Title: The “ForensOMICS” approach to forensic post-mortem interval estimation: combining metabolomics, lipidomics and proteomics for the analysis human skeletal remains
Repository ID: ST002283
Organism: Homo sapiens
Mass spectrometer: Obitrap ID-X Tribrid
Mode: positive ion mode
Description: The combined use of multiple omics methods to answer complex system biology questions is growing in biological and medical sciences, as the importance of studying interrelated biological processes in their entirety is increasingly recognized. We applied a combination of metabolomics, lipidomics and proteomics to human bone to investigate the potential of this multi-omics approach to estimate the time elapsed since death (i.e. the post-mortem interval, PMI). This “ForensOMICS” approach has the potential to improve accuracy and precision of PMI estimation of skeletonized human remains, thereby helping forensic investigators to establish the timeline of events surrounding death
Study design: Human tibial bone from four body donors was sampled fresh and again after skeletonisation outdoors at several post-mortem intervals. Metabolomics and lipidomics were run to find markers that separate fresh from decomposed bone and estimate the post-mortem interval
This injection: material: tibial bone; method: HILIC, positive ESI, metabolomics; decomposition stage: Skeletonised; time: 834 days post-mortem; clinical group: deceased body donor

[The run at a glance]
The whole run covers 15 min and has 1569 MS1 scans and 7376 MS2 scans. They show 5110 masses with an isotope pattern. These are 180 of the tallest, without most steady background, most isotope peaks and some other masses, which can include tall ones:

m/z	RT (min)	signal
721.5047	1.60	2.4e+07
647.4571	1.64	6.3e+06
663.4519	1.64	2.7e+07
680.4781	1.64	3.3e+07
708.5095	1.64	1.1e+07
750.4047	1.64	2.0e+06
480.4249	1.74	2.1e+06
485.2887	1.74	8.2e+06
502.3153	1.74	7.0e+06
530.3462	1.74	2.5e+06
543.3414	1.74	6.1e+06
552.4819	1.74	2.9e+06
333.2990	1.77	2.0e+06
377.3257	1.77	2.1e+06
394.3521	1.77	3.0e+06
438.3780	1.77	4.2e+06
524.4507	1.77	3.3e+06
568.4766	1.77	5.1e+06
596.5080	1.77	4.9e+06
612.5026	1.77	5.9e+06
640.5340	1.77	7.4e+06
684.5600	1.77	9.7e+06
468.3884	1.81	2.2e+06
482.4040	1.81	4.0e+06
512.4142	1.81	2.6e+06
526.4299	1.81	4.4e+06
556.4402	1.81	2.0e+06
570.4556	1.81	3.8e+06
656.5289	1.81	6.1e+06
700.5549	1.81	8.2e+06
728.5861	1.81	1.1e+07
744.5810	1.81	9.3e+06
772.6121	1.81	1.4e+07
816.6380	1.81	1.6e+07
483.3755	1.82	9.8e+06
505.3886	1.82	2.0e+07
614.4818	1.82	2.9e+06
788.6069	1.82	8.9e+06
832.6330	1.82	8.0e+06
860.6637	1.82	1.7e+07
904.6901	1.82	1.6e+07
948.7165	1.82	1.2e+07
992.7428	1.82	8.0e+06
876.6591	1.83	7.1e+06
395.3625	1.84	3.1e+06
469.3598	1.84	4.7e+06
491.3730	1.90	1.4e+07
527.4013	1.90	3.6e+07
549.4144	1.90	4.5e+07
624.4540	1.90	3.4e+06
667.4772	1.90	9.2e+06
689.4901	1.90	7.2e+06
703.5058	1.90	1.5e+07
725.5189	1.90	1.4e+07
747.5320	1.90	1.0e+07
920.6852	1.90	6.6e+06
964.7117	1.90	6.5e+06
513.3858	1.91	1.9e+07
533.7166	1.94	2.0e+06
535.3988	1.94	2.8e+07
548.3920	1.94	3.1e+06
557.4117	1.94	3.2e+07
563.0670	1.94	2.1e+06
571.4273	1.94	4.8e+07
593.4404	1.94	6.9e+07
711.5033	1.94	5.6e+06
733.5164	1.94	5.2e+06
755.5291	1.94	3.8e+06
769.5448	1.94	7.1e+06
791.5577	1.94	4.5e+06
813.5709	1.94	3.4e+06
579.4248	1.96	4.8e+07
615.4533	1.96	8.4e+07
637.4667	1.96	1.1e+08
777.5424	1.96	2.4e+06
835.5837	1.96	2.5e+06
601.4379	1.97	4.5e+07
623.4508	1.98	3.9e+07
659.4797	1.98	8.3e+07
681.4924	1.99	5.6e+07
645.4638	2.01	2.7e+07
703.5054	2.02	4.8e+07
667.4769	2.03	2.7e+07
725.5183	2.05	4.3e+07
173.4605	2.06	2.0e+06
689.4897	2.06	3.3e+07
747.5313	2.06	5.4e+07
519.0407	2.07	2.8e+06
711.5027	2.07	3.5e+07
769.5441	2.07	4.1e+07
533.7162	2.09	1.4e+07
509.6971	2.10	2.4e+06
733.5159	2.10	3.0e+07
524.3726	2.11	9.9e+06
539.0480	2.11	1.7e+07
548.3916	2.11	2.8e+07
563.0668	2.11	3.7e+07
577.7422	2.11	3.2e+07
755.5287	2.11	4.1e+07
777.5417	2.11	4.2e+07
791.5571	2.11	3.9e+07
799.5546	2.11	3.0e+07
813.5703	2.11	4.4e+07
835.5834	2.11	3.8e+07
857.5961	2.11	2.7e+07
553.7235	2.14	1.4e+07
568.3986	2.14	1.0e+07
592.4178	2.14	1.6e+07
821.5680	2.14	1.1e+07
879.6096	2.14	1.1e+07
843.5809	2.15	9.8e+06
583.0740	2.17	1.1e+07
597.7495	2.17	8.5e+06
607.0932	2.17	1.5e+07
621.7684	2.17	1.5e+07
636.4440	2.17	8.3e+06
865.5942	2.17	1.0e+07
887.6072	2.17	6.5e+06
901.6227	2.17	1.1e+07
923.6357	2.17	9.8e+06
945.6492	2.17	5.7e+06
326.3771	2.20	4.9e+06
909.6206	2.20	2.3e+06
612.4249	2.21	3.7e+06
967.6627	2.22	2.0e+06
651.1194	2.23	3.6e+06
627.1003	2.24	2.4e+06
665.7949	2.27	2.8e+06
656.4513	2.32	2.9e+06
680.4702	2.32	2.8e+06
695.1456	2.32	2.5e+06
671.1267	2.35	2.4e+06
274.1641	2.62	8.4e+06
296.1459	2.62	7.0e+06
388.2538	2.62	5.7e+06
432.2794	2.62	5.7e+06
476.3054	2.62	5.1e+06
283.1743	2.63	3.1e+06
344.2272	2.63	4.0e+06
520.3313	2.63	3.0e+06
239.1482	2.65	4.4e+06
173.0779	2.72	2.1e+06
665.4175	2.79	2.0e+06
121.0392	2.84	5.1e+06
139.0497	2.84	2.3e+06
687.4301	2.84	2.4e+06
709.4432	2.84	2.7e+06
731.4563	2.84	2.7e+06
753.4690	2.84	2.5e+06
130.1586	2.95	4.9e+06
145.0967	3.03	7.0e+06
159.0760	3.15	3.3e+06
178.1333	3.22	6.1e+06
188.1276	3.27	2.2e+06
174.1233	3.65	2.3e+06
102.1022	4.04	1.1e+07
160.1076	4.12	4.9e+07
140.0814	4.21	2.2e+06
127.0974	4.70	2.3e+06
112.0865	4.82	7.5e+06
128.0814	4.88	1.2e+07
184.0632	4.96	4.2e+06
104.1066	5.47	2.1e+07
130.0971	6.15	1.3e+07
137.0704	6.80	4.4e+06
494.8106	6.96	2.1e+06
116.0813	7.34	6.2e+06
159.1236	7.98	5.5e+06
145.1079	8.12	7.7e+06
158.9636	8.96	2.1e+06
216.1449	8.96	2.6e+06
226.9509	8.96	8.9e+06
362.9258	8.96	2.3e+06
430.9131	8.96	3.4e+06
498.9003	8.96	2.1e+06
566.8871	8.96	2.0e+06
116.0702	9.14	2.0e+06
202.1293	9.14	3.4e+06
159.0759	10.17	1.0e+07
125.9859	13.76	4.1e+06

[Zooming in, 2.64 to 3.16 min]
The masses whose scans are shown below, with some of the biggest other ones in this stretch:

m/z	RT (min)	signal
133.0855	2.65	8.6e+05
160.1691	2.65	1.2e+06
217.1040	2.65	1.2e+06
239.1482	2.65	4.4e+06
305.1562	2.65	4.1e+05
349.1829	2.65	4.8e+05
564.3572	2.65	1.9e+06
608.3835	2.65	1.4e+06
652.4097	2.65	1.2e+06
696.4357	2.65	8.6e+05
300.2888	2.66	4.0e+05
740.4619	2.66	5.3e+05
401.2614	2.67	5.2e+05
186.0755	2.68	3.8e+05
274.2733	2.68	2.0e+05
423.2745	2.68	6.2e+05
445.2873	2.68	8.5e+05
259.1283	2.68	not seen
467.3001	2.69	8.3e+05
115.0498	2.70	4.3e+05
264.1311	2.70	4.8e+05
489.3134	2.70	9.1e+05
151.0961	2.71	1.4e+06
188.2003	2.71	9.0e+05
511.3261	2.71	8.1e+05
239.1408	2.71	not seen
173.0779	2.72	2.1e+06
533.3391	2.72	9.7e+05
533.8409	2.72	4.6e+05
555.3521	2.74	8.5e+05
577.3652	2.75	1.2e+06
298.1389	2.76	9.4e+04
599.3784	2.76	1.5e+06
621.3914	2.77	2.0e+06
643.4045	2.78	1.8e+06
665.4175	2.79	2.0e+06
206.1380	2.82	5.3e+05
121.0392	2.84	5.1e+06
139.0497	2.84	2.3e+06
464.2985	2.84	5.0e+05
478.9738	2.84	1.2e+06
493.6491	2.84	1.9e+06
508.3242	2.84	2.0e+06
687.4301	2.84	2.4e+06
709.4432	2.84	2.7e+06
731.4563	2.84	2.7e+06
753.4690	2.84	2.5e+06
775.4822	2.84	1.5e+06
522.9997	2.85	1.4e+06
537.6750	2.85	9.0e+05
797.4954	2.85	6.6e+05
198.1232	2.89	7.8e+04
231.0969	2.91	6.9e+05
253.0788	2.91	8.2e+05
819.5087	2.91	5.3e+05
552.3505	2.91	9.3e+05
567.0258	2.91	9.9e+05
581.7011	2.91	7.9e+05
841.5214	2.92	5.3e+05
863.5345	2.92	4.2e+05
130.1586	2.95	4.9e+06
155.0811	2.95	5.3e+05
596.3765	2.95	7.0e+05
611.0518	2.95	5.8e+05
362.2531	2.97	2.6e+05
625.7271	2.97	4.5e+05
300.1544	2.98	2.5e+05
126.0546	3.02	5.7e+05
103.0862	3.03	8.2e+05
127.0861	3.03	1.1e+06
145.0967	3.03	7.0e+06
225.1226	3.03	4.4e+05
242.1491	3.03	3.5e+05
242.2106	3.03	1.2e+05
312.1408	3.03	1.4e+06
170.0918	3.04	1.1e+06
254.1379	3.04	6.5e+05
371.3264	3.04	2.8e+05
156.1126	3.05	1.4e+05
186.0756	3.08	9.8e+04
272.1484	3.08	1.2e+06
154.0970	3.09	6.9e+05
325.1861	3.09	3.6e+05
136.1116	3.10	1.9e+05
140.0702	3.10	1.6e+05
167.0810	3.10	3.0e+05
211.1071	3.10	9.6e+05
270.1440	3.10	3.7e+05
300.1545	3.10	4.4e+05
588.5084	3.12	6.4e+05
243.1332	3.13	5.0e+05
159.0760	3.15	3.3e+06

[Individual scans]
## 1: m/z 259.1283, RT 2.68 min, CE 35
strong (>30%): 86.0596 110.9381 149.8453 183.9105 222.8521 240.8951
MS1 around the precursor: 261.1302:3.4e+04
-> Ion formula probably C11H19N2O5+. Some main peaks are unassigned, so the spectrum may be mixed.

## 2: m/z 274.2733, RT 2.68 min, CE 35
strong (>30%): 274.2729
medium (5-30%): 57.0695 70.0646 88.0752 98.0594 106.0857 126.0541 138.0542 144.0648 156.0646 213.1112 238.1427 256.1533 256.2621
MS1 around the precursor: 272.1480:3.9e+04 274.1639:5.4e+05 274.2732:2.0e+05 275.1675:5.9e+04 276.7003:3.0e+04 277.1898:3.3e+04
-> Ion formula C16H36NO2+; adduct and structure open. The spectrum may be mixed.

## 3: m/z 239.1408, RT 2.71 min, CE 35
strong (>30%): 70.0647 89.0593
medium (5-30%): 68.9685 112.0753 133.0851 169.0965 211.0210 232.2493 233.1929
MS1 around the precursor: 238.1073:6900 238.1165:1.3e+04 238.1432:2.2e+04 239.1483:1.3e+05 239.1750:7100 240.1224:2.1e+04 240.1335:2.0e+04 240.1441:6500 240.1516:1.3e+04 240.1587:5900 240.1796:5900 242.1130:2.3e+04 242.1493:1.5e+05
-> Formula: undetermined. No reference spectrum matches. The spectrum may be mixed.

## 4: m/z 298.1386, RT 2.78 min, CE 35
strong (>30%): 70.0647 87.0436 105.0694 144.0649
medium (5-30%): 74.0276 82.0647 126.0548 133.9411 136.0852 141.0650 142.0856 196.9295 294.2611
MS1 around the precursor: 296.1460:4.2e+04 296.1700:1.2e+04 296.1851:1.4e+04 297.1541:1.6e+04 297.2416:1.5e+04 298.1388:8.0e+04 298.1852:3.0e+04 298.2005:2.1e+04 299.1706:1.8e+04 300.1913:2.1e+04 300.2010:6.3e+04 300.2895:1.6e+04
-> Candidate ion formulas, none certain: C13H20N3O5+, score 0.82. The first would be C13H19N3O5 as [M+H]+. If C13H20N3O5+: peaks explained: 144.0649 C6H10NO3+, 142.0856 C7H12NO2+, 141.0650 C6H9N2O2+, 126.0548 C6H8NO2+, 105.0694 C8H9+, 87.0436 C4H7O2+, 82.0647 C5H8N+, 70.0647 C4H8N+. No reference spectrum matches.

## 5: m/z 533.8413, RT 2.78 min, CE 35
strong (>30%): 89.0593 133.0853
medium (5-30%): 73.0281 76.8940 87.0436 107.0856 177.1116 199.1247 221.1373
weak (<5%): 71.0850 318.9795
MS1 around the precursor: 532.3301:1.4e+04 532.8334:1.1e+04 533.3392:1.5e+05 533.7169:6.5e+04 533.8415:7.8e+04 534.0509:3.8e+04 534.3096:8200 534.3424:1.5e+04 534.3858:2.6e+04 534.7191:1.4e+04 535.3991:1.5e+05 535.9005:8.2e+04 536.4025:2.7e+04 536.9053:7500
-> Formula: undetermined. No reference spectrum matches. The spectrum may be mixed.

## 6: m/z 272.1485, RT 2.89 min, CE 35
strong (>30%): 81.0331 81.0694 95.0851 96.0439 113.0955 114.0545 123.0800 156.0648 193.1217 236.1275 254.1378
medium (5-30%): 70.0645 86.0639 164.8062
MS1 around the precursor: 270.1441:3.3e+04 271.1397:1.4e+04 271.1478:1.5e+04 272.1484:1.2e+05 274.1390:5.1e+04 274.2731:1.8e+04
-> Ion C13H22NO5+, likely [M+H]+ of C13H21NO5; structure open. (p = 0.94).
Peak formulas, by exact mass: 70.0645 = C4H8N+ | 81.0331 = C5H5O+ (loss of C8H17NO4) | 81.0694 = C6H9+ (loss of C7H13NO5) | 95.0851 = C7H11+ (loss of C6H11NO5) | 96.0439 = C5H6NO+ (loss of C8H16O4) | 113.0955 = C7H13O+ (loss of C6H9NO4) | 114.0545 = C5H8NO2+ (loss of C8H14O3) | 123.0800 = C8H11O+ (loss of C5H11NO4) | 156.0648 = C7H10NO3+ (loss of C6H12O2) | 193.1217 = C12H17O2+ (loss of CH5NO3) | 236.1275 = C13H18NO3+ (loss of 2 H2O) | 254.1378 = C13H20NO4+ (loss of H2O)

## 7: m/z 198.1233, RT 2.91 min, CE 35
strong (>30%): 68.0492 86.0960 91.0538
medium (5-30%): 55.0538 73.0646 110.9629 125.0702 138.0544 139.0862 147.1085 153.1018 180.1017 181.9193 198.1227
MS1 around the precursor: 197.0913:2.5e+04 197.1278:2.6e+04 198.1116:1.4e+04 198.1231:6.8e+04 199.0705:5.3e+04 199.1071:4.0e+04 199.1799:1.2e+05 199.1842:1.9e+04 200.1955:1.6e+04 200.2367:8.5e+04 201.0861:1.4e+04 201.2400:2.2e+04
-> Ion formula probably C9H16N3O2+. (p = 0.63).
Peak formulas, by exact mass: 55.0538 = C4H7+ (loss of C5H9N3O2) | 68.0492 = C4H6N+ (loss of C5H10N2O2) | 73.0646 = C4H9O+ (loss of C5H7N3O) | 86.0960 = C5H12N+ (loss of C4H4N2O2) | 91.0538 = C7H7+ (loss of C2H9N3O2) | 125.0702 = C6H9N2O+ (loss of C3H7NO) | 138.0544 = C7H8NO2+ (loss of C2H8N2) | 139.0862 = C7H11N2O+ (loss of C2H5NO) | 153.1018 = C8H13N2O+ (loss of CH3NO) | 198.1227 = C9H16N3O2+ precursor

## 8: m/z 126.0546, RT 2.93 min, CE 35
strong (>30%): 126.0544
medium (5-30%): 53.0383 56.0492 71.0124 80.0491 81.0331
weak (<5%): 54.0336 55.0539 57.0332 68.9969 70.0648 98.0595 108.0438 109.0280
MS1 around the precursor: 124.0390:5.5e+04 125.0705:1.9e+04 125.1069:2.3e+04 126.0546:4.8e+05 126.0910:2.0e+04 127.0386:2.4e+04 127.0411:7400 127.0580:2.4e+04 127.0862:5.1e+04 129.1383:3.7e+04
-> Ion formula C6H8NO2+; adduct and structure open. (p = 1.00).
Peak formulas, by exact mass: 53.0383 = C4H5+ (loss of C2H3NO2) | 54.0336 = C3H4N+ (loss of C3H4O2) | 55.0539 = C4H7+ (loss of C2HNO2) | 56.0492 = C3H6N+ (loss of C3H2O2) | 57.0332 = C3H5O+ (loss of C3H3NO) | 68.9969 = C3HO2+ (loss of C3H7N) | 70.0648 = C4H8N+ (loss of C2O2) | 71.0124 = C3H3O2+ (loss of C3H5N) | 80.0491 = C5H6N+ (loss of CH2O2) | 81.0331 = C5H5O+ (loss of CH3NO) | 98.0595 = C5H8NO+ (loss of CO) | 108.0438 = C6H6NO+ (loss of H2O) | 109.0280 = C6H5O2+ (loss of NH3) | 126.0544 = C6H8NO2+ precursor

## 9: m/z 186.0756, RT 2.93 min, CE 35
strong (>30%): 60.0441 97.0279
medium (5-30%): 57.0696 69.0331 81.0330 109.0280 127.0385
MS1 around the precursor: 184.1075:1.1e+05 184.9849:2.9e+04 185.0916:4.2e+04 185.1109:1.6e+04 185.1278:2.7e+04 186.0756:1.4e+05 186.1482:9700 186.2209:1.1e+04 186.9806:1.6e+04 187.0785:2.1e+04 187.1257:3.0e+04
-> Ion formula C8H12NO4+; adduct and structure open. (p = 1.00).
Peak formulas, by exact mass: 57.0696 = C4H9+ (loss of C4H3NO4) | 60.0441 = C2H6NO+ (loss of C6H6O3) | 69.0331 = C4H5O+ (loss of C4H7NO3) | 81.0330 = C5H5O+ (loss of C3H7NO3) | 97.0279 = C5H5O2+ (loss of C3H7NO2) | 109.0280 = C6H5O2+ (loss of C2H7NO2) | 127.0385 = C6H7O3+ (loss of C2H5NO)

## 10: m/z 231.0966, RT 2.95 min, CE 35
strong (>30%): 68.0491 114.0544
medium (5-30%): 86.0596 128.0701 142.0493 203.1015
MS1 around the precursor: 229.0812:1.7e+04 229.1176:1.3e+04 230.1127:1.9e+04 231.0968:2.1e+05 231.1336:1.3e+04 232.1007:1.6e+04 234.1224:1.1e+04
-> Ion C9H15N2O5+, likely [M+H]+ of C9H14N2O5; structure open. (p = 0.98). Likely class: Carboxylic acids and derivatives.
Peak formulas, by exact mass: 68.0491 = C4H6N+ (loss of C5H9NO5) | 86.0596 = C4H8NO+ (loss of C5H7NO4) | 114.0544 = C5H8NO2+ (loss of C4H7NO3) | 128.0701 = C6H10NO2+ (loss of C3H5NO3) | 142.0493 = C6H8NO3+ (loss of C3H7NO2) | 203.1015 = C8H15N2O4+ (loss of CO)
Possible structures for C9H14N2O5 [M+H]+ (probability): COC(=O)CNC(=O)C1CC(O)CN1C=O (in silico): 15% | CC(NC(=O)C1CC(O)CN1C=O)C(=O)O (in silico): 3% | none of these: 82%

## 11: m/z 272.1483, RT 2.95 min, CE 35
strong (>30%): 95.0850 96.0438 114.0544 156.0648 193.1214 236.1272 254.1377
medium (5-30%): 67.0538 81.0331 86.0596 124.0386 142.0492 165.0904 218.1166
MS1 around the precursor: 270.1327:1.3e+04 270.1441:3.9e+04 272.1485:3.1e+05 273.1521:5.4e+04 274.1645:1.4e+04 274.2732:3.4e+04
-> Ion formula C13H22NO5+; adduct and structure open. (p = 0.99).
Peak formulas, by exact mass: 67.0538 = C5H7+ | 81.0331 = C5H5O+ (loss of C8H17NO4) | 86.0596 = C4H8NO+ (loss of C9H14O4) | 95.0850 = C7H11+ (loss of C6H11NO5) | 96.0438 = C5H6NO+ (loss of C8H16O4) | 114.0544 = C5H8NO2+ (loss of C8H14O3) | 124.0386 = C6H6NO2+ (loss of C7H16O3) | 142.0492 = C6H8NO3+ (loss of C7H14O2) | 156.0648 = C7H10NO3+ (loss of C6H12O2) | 165.0904 = C10H13O2+ (loss of C3H9NO3) | 193.1214 = C12H17O2+ (loss of CH5NO3) | 218.1166 = C13H16NO2+ (loss of 3 H2O) | 236.1272 = C13H18NO3+ (loss of 2 H2O) | 254.1377 = C13H20NO4+ (loss of H2O)

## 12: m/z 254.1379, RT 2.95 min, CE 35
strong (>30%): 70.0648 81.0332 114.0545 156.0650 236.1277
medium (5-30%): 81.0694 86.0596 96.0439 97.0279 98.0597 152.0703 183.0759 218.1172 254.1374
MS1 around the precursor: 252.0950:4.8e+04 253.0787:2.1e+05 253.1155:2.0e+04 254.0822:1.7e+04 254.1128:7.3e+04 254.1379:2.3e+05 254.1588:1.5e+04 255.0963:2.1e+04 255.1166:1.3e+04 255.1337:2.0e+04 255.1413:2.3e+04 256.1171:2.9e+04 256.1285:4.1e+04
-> Appears at about the same time as scan 6, and the two masses fit one molecule, C13H21NO5, as [M+H]+ there and [M+H-H2O]+ here. That would make the ion C13H20NO4+.
Peak formulas, by exact mass: 70.0648 = C4H8N+ (loss of C9H12O4) | 81.0332 = C5H5O+ (loss of C8H15NO3) | 81.0694 = C6H9+ (loss of C7H11NO4) | 86.0596 = C4H8NO+ (loss of C9H12O3) | 96.0439 = C5H6NO+ (loss of C8H14O3) | 97.0279 = C5H5O2+ (loss of C8H15NO2) | 98.0597 = C5H8NO+ (loss of C8H12O3) | 114.0545 = C5H8NO2+ (loss of C8H12O2) | 152.0703 = C8H10NO2+ (loss of C5H10O2) | 156.0650 = C7H10NO3+ (loss of C6H10O) | 218.1172 = C13H16NO2+ (loss of 2 H2O) | 236.1277 = C13H18NO3+ (loss of H2O) | 254.1374 = C13H20NO4+ precursor

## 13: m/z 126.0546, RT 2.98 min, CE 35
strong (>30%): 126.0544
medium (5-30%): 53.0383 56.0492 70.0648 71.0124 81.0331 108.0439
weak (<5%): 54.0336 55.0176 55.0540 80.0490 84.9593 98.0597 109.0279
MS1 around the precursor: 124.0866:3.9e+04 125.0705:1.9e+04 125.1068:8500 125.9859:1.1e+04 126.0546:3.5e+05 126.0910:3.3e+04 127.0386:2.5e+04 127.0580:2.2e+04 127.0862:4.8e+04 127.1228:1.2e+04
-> Ion formula C6H8NO2+; adduct and structure open. (p = 1.00).
Peak formulas, by exact mass: 53.0383 = C4H5+ (loss of C2H3NO2) | 54.0336 = C3H4N+ (loss of C3H4O2) | 55.0176 = C3H3O+ (loss of C3H5NO) | 55.0540 = C4H7+ (loss of C2HNO2) | 56.0492 = C3H6N+ (loss of C3H2O2) | 70.0648 = C4H8N+ (loss of C2O2) | 71.0124 = C3H3O2+ (loss of C3H5N) | 80.0490 = C5H6N+ (loss of CH2O2) | 81.0331 = C5H5O+ (loss of CH3NO) | 98.0597 = C5H8NO+ (loss of CO) | 108.0439 = C6H6NO+ (loss of H2O) | 109.0279 = C6H5O2+ (loss of NH3) | 126.0544 = C6H8NO2+ precursor

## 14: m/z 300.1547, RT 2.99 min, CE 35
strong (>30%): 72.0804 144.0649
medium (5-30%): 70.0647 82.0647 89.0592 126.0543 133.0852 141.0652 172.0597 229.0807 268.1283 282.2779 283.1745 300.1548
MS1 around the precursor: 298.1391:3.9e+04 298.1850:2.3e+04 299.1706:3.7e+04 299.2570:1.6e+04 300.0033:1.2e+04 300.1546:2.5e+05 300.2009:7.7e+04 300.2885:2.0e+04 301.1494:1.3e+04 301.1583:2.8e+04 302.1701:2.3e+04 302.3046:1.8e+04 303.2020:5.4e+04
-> Ion C13H22N3O5+, likely [M+H]+ of C13H21N3O5; structure open. (p = 0.77).
Peak formulas, by exact mass: 70.0647 = C4H8N+ | 72.0804 = C4H10N+ | 82.0647 = C5H8N+ | 89.0592 = C4H9O2+ | 126.0543 = C6H8NO2+ (loss of C7H14N2O3) | 133.0852 = C6H13O3+ (loss of C7H9N3O2) | 141.0652 = C6H9N2O2+ (loss of C7H13NO3) | 144.0649 = C6H10NO3+ (loss of C7H12N2O2) | 172.0597 = C7H10NO4+ (loss of C6H12N2O) | 229.0807 = C9H13N2O5+ (loss of C4H9N) | 268.1283 = C12H18N3O4+ (loss of CH4O) | 300.1548 = C13H22N3O5+ precursor

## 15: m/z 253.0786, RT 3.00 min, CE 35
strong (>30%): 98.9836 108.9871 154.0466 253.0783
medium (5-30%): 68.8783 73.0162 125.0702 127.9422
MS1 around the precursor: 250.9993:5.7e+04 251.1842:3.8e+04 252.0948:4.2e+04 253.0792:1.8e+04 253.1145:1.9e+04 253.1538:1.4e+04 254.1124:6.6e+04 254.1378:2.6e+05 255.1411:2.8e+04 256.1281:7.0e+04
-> Comes out with scan 10, and the two masses fit one molecule, C9H14N2O5, as [M+H]+ there and [M+Na]+ here. That would make the ion C9H14N2NaO5+.
Peak formulas, by exact mass: 125.0702 = C6H9N2O+ (loss of C3H5NaO4) | 154.0466 = C5H9NNaO3+ (loss of C4H5NO2) | 253.0783 = C9H14N2NaO5+ precursor

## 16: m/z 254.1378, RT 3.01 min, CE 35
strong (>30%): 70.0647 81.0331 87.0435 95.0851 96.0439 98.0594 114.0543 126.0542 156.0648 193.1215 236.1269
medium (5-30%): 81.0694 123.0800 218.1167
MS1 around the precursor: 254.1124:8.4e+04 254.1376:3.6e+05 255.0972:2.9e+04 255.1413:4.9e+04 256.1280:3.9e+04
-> Appears at about the same time as scan 6, and together they fit one molecule, C13H21NO5, as [M+H]+ there and [M+H-H2O]+ here. So this ion is probably C13H20NO4+.
Peak formulas, by exact mass: 70.0647 = C4H8N+ (loss of C9H12O4) | 81.0331 = C5H5O+ (loss of C8H15NO3) | 81.0694 = C6H9+ (loss of C7H11NO4) | 87.0435 = C4H7O2+ (loss of C9H13NO2) | 95.0851 = C7H11+ (loss of C6H9NO4) | 96.0439 = C5H6NO+ (loss of C8H14O3) | 98.0594 = C5H8NO+ (loss of C8H12O3) | 114.0543 = C5H8NO2+ (loss of C8H12O2) | 123.0800 = C8H11O+ (loss of C5H9NO3) | 126.0542 = C6H8NO2+ (loss of C7H12O2) | 156.0648 = C7H10NO3+ (loss of C6H10O) | 193.1215 = C12H17O2+ (loss of CH3NO2) | 218.1167 = C13H16NO2+ (loss of 2 H2O) | 236.1269 = C13H18NO3+ (loss of H2O)

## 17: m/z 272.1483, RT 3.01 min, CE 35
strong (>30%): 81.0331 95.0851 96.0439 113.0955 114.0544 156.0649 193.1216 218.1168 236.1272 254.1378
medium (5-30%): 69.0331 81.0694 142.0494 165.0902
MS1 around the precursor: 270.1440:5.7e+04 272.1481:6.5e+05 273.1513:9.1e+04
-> Ion formula C13H22NO5+; adduct and structure open. (p = 0.99).
Peak formulas, by exact mass: 69.0331 = C4H5O+ | 81.0331 = C5H5O+ (loss of C8H17NO4) | 81.0694 = C6H9+ (loss of C7H13NO5) | 95.0851 = C7H11+ (loss of C6H11NO5) | 96.0439 = C5H6NO+ (loss of C8H16O4) | 113.0955 = C7H13O+ (loss of C6H9NO4) | 114.0544 = C5H8NO2+ (loss of C8H14O3) | 142.0494 = C6H8NO3+ (loss of C7H14O2) | 156.0649 = C7H10NO3+ (loss of C6H12O2) | 165.0902 = C10H13O2+ (loss of C3H9NO3) | 193.1216 = C12H17O2+ (loss of CH5NO3) | 218.1168 = C13H16NO2+ (loss of 3 H2O) | 236.1272 = C13H18NO3+ (loss of 2 H2O) | 254.1378 = C13H20NO4+ (loss of H2O)

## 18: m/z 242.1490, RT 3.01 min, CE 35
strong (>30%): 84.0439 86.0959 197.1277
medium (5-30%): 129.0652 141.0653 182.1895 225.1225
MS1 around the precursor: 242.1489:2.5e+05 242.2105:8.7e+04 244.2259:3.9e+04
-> Ion formula C11H20N3O3+; adduct and structure open. (p = 0.99). Likely class: Carboxylic acids and derivatives.
Peak formulas, by exact mass: 84.0439 = C4H6NO+ (loss of C7H14N2O2) | 86.0959 = C5H12N+ (loss of C6H8N2O3) | 129.0652 = C5H9N2O2+ (loss of C6H11NO) | 141.0653 = C6H9N2O2+ (loss of C5H11NO) | 197.1277 = C10H17N2O2+ (loss of CH3NO) | 225.1225 = C11H17N2O3+ (loss of NH3)

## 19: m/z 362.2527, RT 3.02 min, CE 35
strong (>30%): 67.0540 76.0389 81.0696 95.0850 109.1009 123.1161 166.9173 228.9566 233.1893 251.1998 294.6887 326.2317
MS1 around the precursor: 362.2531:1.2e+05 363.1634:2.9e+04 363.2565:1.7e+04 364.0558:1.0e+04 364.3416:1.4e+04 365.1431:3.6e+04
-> Ion C18H36NO6+, likely [M+H]+ of C18H35NO6; structure open. (p = 0.92).
Peak formulas, by exact mass: 67.0540 = C5H7+ | 76.0389 = C2H6NO2+ | 81.0696 = C6H9+ | 95.0850 = C7H11+ | 109.1009 = C8H13+ | 123.1161 = C9H15+ | 233.1893 = C16H25O+ | 251.1998 = C16H27O2+ | 326.2317 = C18H32NO4+ (loss of 2 H2O)
Possible structures for C18H35NO6 [M+H]+ (probability): O=C(O)CNC(=O)CCCCCCCC(O)C(O)CCCCCCO (in silico): 19% | none of these: 81%

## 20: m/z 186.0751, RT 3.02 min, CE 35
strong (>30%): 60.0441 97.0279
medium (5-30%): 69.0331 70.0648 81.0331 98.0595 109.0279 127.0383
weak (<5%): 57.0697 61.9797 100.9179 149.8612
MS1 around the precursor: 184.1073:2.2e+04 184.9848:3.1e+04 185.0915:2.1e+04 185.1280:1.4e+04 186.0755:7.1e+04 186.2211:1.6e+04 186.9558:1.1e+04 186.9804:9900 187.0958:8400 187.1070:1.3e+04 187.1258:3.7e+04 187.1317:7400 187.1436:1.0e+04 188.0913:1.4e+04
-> Ion formula C8H12NO4+; adduct and structure open. (p = 1.00).
Peak formulas, by exact mass: 57.0697 = C4H9+ (loss of C4H3NO4) | 60.0441 = C2H6NO+ (loss of C6H6O3) | 69.0331 = C4H5O+ (loss of C4H7NO3) | 70.0648 = C4H8N+ (loss of C4H4O4) | 81.0331 = C5H5O+ (loss of C3H7NO3) | 97.0279 = C5H5O2+ (loss of C3H7NO2) | 98.0595 = C5H8NO+ (loss of C3H4O3) | 109.0279 = C6H5O2+ (loss of C2H7NO2) | 127.0383 = C6H7O3+ (loss of C2H5NO)

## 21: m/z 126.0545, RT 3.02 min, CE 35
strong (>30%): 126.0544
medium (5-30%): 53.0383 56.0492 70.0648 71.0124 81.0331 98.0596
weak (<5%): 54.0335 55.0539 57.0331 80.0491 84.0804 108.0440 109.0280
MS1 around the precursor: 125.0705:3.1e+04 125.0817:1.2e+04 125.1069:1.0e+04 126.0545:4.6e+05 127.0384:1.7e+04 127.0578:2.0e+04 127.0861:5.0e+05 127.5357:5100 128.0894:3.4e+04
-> Ion formula C6H8NO2+; adduct and structure open. (p = 1.00).
Peak formulas, by exact mass: 53.0383 = C4H5+ (loss of C2H3NO2) | 54.0335 = C3H4N+ (loss of C3H4O2) | 55.0539 = C4H7+ (loss of C2HNO2) | 56.0492 = C3H6N+ (loss of C3H2O2) | 57.0331 = C3H5O+ (loss of C3H3NO) | 70.0648 = C4H8N+ (loss of C2O2) | 71.0124 = C3H3O2+ (loss of C3H5N) | 80.0491 = C5H6N+ (loss of CH2O2) | 81.0331 = C5H5O+ (loss of CH3NO) | 98.0596 = C5H8NO+ (loss of CO) | 108.0440 = C6H6NO+ (loss of H2O) | 109.0280 = C6H5O2+ (loss of NH3) | 126.0544 = C6H8NO2+ precursor

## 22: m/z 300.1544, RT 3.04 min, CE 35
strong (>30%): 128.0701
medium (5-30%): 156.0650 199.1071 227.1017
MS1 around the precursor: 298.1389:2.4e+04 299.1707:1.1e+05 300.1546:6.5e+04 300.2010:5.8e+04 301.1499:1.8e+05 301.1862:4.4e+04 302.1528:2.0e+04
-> Ion C13H22N3O5+, likely [M+H]+ of C13H21N3O5; structure open. (p = 0.73).
Peak formulas, by exact mass: 128.0701 = C6H10NO2+ (loss of C7H12N2O3) | 156.0650 = C7H10NO3+ (loss of C6H12N2O2) | 199.1071 = C9H15N2O3+ (loss of C4H7NO2) | 227.1017 = C10H15N2O4+ (loss of C3H7NO)

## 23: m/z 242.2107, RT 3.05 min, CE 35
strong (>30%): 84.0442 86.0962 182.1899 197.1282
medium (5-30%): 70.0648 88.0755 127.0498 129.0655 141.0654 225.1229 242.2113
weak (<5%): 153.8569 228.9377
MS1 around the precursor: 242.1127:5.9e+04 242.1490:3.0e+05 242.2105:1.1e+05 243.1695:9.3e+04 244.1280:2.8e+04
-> Ion formula C14H28NO2+; adduct and structure open. (p = 0.95).
Peak formulas, by exact mass: 70.0648 = C4H8N+ (loss of C10H20O2) | 84.0442 = C4H6NO+ (loss of C10H22O) | 86.0962 = C5H12N+ (loss of C9H16O2) | 88.0755 = C4H10NO+ (loss of C10H18O) | 182.1899 = C12H24N+ (loss of C2H4O2) | 242.2113 = C14H28NO2+ precursor

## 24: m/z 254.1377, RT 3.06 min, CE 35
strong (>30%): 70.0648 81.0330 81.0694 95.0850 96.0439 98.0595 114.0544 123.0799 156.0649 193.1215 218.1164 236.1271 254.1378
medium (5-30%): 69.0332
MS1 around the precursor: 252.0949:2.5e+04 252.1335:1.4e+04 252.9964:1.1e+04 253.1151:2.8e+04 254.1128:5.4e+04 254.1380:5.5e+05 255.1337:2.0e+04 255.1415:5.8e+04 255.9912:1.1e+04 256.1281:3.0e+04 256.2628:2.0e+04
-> Elutes with scan 6, and together they fit one molecule, C13H21NO5, as [M+H]+ there and [M+H-H2O]+ here. The ion is then C13H20NO4+.
Peak formulas, by exact mass: 69.0332 = C4H5O+ (loss of C9H15NO3) | 70.0648 = C4H8N+ (loss of C9H12O4) | 81.0330 = C5H5O+ (loss of C8H15NO3) | 81.0694 = C6H9+ (loss of C7H11NO4) | 95.0850 = C7H11+ (loss of C6H9NO4) | 96.0439 = C5H6NO+ (loss of C8H14O3) | 98.0595 = C5H8NO+ (loss of C8H12O3) | 114.0544 = C5H8NO2+ (loss of C8H12O2) | 123.0799 = C8H11O+ (loss of C5H9NO3) | 156.0649 = C7H10NO3+ (loss of C6H10O) | 193.1215 = C12H17O2+ (loss of CH3NO2) | 218.1164 = C13H16NO2+ (loss of 2 H2O) | 236.1271 = C13H18NO3+ (loss of H2O) | 254.1378 = C13H20NO4+ precursor

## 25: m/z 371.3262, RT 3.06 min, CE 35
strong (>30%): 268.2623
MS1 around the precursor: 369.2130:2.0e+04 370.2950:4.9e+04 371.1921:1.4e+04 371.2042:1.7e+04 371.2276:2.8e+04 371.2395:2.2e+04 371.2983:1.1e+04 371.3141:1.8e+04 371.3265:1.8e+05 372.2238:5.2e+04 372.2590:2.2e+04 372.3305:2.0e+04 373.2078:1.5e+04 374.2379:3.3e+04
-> Ion formula C21H43N2O3+; adduct and structure open. (p = 1.00).
Peak formulas, by exact mass: 268.2623 = C17H34NO+ (loss of C4H9NO2)

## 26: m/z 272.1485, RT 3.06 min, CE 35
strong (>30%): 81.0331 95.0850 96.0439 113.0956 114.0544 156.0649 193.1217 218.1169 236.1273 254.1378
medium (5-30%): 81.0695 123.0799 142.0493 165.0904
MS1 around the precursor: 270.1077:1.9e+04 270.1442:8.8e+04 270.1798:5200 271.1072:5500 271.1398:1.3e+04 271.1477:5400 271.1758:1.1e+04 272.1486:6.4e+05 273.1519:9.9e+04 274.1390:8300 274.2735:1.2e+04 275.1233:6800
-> Ion formula C13H22NO5+; adduct and structure open. (p = 0.99).
Peak formulas, by exact mass: 81.0331 = C5H5O+ (loss of C8H17NO4) | 81.0695 = C6H9+ (loss of C7H13NO5) | 95.0850 = C7H11+ (loss of C6H11NO5) | 96.0439 = C5H6NO+ (loss of C8H16O4) | 113.0956 = C7H13O+ (loss of C6H9NO4) | 114.0544 = C5H8NO2+ (loss of C8H14O3) | 123.0799 = C8H11O+ (loss of C5H11NO4) | 142.0493 = C6H8NO3+ (loss of C7H14O2) | 156.0649 = C7H10NO3+ (loss of C6H12O2) | 165.0904 = C10H13O2+ (loss of C3H9NO3) | 193.1217 = C12H17O2+ (loss of CH5NO3) | 218.1169 = C13H16NO2+ (loss of 3 H2O) | 236.1273 = C13H18NO3+ (loss of 2 H2O) | 254.1378 = C13H20NO4+ (loss of H2O)

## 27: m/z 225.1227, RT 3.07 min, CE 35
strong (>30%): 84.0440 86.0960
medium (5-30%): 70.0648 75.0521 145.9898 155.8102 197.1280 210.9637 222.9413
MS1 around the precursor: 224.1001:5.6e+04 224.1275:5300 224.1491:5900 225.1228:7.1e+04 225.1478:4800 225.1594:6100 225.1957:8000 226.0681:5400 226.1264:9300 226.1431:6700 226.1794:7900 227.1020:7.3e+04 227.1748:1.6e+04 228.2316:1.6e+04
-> Ion formula C11H17N2O3+; adduct and structure open. (p = 1.00).
Peak formulas, by exact mass: 70.0648 = C4H8N+ (loss of C7H9NO3) | 84.0440 = C4H6NO+ (loss of C7H11NO2) | 86.0960 = C5H12N+ (loss of C6H5NO3) | 197.1280 = C10H17N2O2+ (loss of CO)

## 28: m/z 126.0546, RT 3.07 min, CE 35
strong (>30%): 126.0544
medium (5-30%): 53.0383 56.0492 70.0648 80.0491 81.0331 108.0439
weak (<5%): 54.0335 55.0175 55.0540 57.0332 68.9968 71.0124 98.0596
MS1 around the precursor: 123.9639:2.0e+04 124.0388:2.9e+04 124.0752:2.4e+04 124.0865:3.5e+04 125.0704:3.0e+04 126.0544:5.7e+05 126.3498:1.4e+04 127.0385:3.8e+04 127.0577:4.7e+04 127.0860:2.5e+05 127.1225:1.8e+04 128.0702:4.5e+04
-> Ion formula C6H8NO2+; adduct and structure open. (p = 1.00).
Peak formulas, by exact mass: 53.0383 = C4H5+ (loss of C2H3NO2) | 54.0335 = C3H4N+ (loss of C3H4O2) | 55.0175 = C3H3O+ (loss of C3H5NO) | 55.0540 = C4H7+ (loss of C2HNO2) | 56.0492 = C3H6N+ (loss of C3H2O2) | 57.0332 = C3H5O+ (loss of C3H3NO) | 68.9968 = C3HO2+ (loss of C3H7N) | 70.0648 = C4H8N+ (loss of C2O2) | 71.0124 = C3H3O2+ (loss of C3H5N) | 80.0491 = C5H6N+ (loss of CH2O2) | 81.0331 = C5H5O+ (loss of CH3NO) | 98.0596 = C5H8NO+ (loss of CO) | 108.0439 = C6H6NO+ (loss of H2O) | 126.0544 = C6H8NO2+ precursor

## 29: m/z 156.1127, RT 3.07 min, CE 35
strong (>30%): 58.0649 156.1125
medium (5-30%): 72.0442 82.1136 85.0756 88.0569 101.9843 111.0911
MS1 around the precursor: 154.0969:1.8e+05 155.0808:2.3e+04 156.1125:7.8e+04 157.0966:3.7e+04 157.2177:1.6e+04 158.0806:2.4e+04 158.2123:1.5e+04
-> Ion formula C7H14N3O+; adduct and structure open. (p = 0.99).
Peak formulas, by exact mass: 58.0649 = C3H8N+ (loss of C4H6N2O) | 72.0442 = C3H6NO+ (loss of C4H8N2) | 85.0756 = C4H9N2+ (loss of C3H5NO) | 111.0911 = C6H11N2+ (loss of CH3NO) | 156.1125 = C7H14N3O+ precursor

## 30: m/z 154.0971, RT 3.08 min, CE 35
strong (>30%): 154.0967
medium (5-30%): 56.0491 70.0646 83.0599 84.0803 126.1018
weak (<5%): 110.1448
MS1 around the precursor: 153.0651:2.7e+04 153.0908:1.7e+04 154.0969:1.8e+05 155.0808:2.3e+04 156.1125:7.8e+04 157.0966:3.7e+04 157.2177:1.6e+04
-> Ion formula C7H12N3O+; adduct and structure open. (p = 1.00).
Peak formulas, by exact mass: 56.0491 = C3H6N+ (loss of C4H6N2O) | 70.0646 = C4H8N+ (loss of C3H4N2O) | 83.0599 = C4H7N2+ (loss of C3H5NO) | 84.0803 = C5H10N+ (loss of C2H2N2O) | 126.1018 = C6H12N3+ (loss of CO) | 154.0967 = C7H12N3O+ precursor

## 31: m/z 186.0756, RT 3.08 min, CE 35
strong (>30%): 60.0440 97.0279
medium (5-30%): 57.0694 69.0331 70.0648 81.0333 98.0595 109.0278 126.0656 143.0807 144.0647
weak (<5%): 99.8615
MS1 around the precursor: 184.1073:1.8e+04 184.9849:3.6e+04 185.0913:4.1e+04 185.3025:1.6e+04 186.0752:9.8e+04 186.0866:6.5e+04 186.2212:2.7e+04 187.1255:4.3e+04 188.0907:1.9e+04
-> Ion formula C8H12NO4+; adduct and structure open. (p = 1.00).
Peak formulas, by exact mass: 57.0694 = C4H9+ (loss of C4H3NO4) | 60.0440 = C2H6NO+ (loss of C6H6O3) | 69.0331 = C4H5O+ (loss of C4H7NO3) | 70.0648 = C4H8N+ (loss of C4H4O4) | 81.0333 = C5H5O+ (loss of C3H7NO3) | 97.0279 = C5H5O2+ (loss of C3H7NO2) | 98.0595 = C5H8NO+ (loss of C3H4O3) | 109.0278 = C6H5O2+ (loss of C2H7NO2) | 144.0647 = C6H10NO3+ (loss of C2H2O)

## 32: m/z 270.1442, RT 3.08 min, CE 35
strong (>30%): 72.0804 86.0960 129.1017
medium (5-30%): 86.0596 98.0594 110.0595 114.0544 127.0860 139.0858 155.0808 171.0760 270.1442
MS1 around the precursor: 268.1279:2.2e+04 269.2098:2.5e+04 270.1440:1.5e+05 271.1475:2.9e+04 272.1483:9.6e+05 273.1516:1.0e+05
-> Ion formula probably C12H20N3O4+. (p = 0.82).
Peak formulas, by exact mass: 72.0804 = C4H10N+ (loss of C8H10N2O4) | 86.0596 = C4H8NO+ (loss of C8H12N2O3) | 86.0960 = C5H12N+ (loss of C7H8N2O4) | 98.0594 = C5H8NO+ (loss of C7H12N2O3) | 110.0595 = C6H8NO+ (loss of C6H12N2O3) | 114.0544 = C5H8NO2+ (loss of C7H12N2O2) | 127.0860 = C6H11N2O+ (loss of C6H9NO3) | 129.1017 = C6H13N2O+ (loss of C6H7NO3) | 139.0858 = C7H11N2O+ (loss of C5H9NO3) | 155.0808 = C7H11N2O2+ (loss of C5H9NO2) | 171.0760 = C7H11N2O3+ (loss of C5H9NO) | 270.1442 = C12H20N3O4+ precursor

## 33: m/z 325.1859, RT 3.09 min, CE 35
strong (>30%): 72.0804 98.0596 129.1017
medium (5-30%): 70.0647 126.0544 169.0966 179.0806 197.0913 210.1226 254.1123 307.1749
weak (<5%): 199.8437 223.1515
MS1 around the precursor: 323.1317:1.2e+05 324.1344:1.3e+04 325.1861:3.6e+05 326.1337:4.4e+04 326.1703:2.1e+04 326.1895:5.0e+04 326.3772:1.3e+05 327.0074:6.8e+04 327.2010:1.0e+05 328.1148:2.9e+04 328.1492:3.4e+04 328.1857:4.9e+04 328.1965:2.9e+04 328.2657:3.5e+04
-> Ion C15H25N4O4+, likely [M+H]+ of C15H24N4O4; structure open. (p = 0.94). Likely class: Carboxylic acids and derivatives.
Peak formulas, by exact mass: 70.0647 = C4H8N+ | 72.0804 = C4H10N+ | 98.0596 = C5H8NO+ | 126.0544 = C6H8NO2+ (loss of C9H17N3O2) | 129.1017 = C6H13N2O+ (loss of C9H12N2O3) | 169.0966 = C8H13N2O2+ (loss of C7H12N2O2) | 179.0806 = C9H11N2O2+ (loss of C6H14N2O2) | 197.0913 = C9H13N2O3+ (loss of C6H12N2O) | 210.1226 = C10H16N3O2+ (loss of C5H9NO2) | 254.1123 = C11H16N3O4+ (loss of C4H9N) | 307.1749 = C15H23N4O3+ (loss of H2O)
Possible structures for C15H24N4O4 [M+H]+ (probability): CC(NC(=O)C1CCCN1C=O)C(=O)NCC(=O)N1CCCC1 (in silico): 16% | none of these: 84%

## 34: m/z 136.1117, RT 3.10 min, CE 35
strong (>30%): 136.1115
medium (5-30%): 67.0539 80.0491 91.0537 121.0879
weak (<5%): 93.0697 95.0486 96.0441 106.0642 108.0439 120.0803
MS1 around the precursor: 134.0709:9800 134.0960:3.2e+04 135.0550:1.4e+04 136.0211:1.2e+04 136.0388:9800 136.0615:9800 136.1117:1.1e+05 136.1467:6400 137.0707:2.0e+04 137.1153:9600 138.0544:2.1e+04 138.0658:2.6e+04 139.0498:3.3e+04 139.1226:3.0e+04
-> Ion formula C9H14N+; adduct and structure open. (p = 1.00).
Peak formulas, by exact mass: 67.0539 = C5H7+ (loss of C4H7N) | 80.0491 = C5H6N+ (loss of C4H8) | 91.0537 = C7H7+ (loss of C2H7N) | 93.0697 = C7H9+ (loss of C2H5N) | 106.0642 = C7H8N+ (loss of C2H6) | 120.0803 = C8H10N+ (loss of CH4) | 121.0879 = C8H11N+• | 136.1115 = C9H14N+ precursor

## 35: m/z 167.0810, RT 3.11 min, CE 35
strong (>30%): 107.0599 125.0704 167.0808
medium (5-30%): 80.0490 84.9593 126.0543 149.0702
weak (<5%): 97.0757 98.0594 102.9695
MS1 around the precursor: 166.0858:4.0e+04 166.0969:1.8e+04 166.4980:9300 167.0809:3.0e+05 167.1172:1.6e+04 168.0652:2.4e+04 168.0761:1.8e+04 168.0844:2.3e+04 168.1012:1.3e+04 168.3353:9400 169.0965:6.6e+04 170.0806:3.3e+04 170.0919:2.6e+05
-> Ion C8H11N2O2+, likely [M+H]+ of C8H10N2O2; structure open. (p = 0.99).
Peak formulas, by exact mass: 80.0490 = C5H6N+ (loss of C3H5NO2) | 97.0757 = C5H9N2+ (loss of C3H2O2) | 98.0594 = C5H8NO+ (loss of C3H3NO) | 107.0599 = C6H7N2+ (loss of C2H4O2) | 125.0704 = C6H9N2O+ (loss of C2H2O) | 126.0543 = C6H8NO2+ (loss of C2H3N) | 149.0702 = C8H9N2O+ (loss of H2O) | 167.0808 = C8H11N2O2+ precursor
Possible structures for C8H10N2O2 [M+H]+ (probability): N-(5-methyl-6-oxo-1H-pyridin-3-yl)acetamide, CC(=O)Nc1c[nH]c(=O)c(C)c1: 45% | N-(4-methyl-6-oxo-1H-pyridin-3-yl)acetamide, CC(=O)Nc1c[nH]c(=O)cc1C: 4% | none of these: 51%

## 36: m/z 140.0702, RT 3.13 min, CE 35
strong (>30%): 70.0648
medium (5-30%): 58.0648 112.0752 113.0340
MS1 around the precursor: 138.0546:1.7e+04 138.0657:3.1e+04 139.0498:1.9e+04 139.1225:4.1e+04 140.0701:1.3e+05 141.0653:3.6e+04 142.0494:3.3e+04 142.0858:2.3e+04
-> Ion formula C7H10NO2+; adduct and structure open. (p = 1.00).
Peak formulas, by exact mass: 58.0648 = C3H8N+ (loss of C4H2O2) | 70.0648 = C4H8N+ (loss of C3H2O2) | 112.0752 = C6H10NO+ (loss of CO)

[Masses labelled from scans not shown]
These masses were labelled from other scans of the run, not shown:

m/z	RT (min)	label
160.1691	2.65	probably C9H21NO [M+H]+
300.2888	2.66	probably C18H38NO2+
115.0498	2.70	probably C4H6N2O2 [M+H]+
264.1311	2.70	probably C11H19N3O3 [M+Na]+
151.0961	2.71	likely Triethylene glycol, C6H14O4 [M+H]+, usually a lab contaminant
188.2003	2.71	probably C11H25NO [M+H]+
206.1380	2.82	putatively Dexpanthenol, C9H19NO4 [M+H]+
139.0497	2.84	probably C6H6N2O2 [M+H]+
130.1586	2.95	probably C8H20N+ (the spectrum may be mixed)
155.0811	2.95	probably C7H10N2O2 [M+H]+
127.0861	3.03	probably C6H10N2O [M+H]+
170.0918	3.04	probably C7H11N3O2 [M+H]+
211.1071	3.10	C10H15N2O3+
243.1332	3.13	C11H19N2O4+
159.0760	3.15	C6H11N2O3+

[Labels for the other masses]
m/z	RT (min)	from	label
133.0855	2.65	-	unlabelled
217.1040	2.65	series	probably an ethoxylated polymer, one of a series with steps of C2H4O
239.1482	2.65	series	probably an ethoxylated polymer, one of a series with steps of C2H4O
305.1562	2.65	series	probably an ethoxylated polymer, one of a series with steps of C2H4O
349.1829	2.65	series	probably an ethoxylated polymer, one of a series with steps of C2H4O
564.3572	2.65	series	probably an ethoxylated polymer, one of a series with steps of C2H4O
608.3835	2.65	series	probably an ethoxylated polymer, one of a series with steps of C2H4O
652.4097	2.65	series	probably an ethoxylated polymer, one of a series with steps of C2H4O
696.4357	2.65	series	probably an ethoxylated polymer, one of a series with steps of C2H4O
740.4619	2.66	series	probably an ethoxylated polymer, one of a series with steps of C2H4O
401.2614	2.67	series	probably an ethoxylated polymer, one of a series with steps of C2H4O
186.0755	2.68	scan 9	C8H12NO4+
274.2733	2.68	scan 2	probably C16H36NO2+ (the spectrum may be mixed)
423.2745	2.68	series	probably an ethoxylated polymer, one of a series with steps of C2H4O
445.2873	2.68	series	probably an ethoxylated polymer, one of a series with steps of C2H4O
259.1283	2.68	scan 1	tentatively C11H19N2O5+ (the spectrum may be mixed) (not in the survey scan, so doubtful)
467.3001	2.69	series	probably an ethoxylated polymer, one of a series with steps of C2H4O
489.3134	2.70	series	probably an ethoxylated polymer, one of a series with steps of C2H4O
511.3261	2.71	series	probably an ethoxylated polymer, one of a series with steps of C2H4O
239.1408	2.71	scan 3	unlabelled
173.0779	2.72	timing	probably [M+Na]+ of the molecule that gives 151.0961 (likely Triethylene glycol), usually a lab contaminant
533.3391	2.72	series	probably an ethoxylated polymer, one of a series with steps of C2H4O
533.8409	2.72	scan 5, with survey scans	probably an isotope peak of 533.3391
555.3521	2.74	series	probably an ethoxylated polymer, one of a series with steps of C2H4O
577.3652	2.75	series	probably an ethoxylated polymer, one of a series with steps of C2H4O
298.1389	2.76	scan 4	unlabelled
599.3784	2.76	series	probably an ethoxylated polymer, one of a series with steps of C2H4O
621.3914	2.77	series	probably an ethoxylated polymer, one of a series with steps of C2H4O
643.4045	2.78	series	probably an ethoxylated polymer, one of a series with steps of C2H4O
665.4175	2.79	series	probably an ethoxylated polymer, one of a series with steps of C2H4O
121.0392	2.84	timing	probably [M+H-H2O]+ of the molecule that gives 139.0497 (C6H6N2O2)
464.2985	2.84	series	probably an ethoxylated polymer, one of a series with steps of C2H4O
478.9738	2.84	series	probably an ethoxylated polymer, one of a series with steps of C2H4O
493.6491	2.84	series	probably an ethoxylated polymer, one of a series with steps of C2H4O
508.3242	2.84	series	probably an ethoxylated polymer, one of a series with steps of C2H4O
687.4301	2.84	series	probably an ethoxylated polymer, one of a series with steps of C2H4O
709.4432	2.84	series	probably an ethoxylated polymer, one of a series with steps of C2H4O
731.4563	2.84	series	probably an ethoxylated polymer, one of a series with steps of C2H4O
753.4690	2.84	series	probably an ethoxylated polymer, one of a series with steps of C2H4O
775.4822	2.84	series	probably an ethoxylated polymer, one of a series with steps of C2H4O
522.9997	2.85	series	probably an ethoxylated polymer, one of a series with steps of C2H4O
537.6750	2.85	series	probably an ethoxylated polymer, one of a series with steps of C2H4O
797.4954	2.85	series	probably an ethoxylated polymer, one of a series with steps of C2H4O
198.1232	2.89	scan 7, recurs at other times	tentatively C9H16N3O2+ (perhaps background, or a peak's tail)
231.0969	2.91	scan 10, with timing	probably [M+H]+ of the molecule that gives 253.0788 (C9H14N2O5)
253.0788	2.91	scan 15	probably C9H14N2O5 [M+Na]+
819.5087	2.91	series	probably an ethoxylated polymer, one of a series with steps of C2H4O
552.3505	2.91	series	probably an ethoxylated polymer, one of a series with steps of C2H4O
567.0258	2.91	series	probably an ethoxylated polymer, one of a series with steps of C2H4O
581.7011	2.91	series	probably an ethoxylated polymer, one of a series with steps of C2H4O
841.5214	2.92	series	probably an ethoxylated polymer, one of a series with steps of C2H4O
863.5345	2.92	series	probably an ethoxylated polymer, one of a series with steps of C2H4O
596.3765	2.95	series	probably an ethoxylated polymer, one of a series with steps of C2H4O
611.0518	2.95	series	probably an ethoxylated polymer, one of a series with steps of C2H4O
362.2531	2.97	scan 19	probably C18H35NO6 [M+H]+
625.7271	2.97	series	probably an ethoxylated polymer, one of a series with steps of C2H4O
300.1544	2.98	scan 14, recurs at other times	probably C13H21N3O5 [M+H]+ (perhaps background, or a peak's tail)
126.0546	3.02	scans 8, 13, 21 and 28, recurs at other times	C6H8NO2+ (perhaps background, or a peak's tail)
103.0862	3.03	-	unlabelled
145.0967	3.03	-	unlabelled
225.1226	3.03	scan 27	C11H17N2O3+
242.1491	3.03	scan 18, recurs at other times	C11H20N3O3+ (perhaps background, or a peak's tail)
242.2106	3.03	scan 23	C14H28NO2+
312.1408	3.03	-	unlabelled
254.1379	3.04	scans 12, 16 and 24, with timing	probably [M+H-H2O]+ of the molecule that gives 272.1484 (C13H21NO5)
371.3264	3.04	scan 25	C21H43N2O3+
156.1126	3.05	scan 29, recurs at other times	C7H14N3O+ (perhaps background, or a peak's tail)
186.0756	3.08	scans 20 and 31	C8H12NO4+
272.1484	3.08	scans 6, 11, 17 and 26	probably C13H21NO5 [M+H]+
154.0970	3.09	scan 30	C7H12N3O+
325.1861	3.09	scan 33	probably C15H24N4O4 [M+H]+
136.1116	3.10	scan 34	C9H14N+
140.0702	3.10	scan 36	C7H10NO2+
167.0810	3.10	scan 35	probably C8H10N2O2 [M+H]+
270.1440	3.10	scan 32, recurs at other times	tentatively C12H20N3O4+ (perhaps background, or a peak's tail)
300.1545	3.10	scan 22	probably C13H21N3O5 [M+H]+
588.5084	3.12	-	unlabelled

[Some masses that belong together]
- At 2.71 min, 2 masses probably come from one molecule, likely Triethylene glycol (C6H14O4), usually a lab contaminant: 151.0961 [M+H]+ and 173.0779 [M+Na]+.
- At 2.84 min, 2 masses probably come from one molecule, C6H6N2O2: 139.0497 [M+H]+ and 121.0392 [M+H-H2O]+.
- At 2.91 min, 2 masses probably come from one molecule, C9H14N2O5: 253.0788 [M+Na]+ and 231.0969 [M+H]+.
- At 3.08 min, 2 masses probably come from one molecule, C13H21NO5: 272.1484 [M+H]+ and 254.1379 [M+H-H2O]+.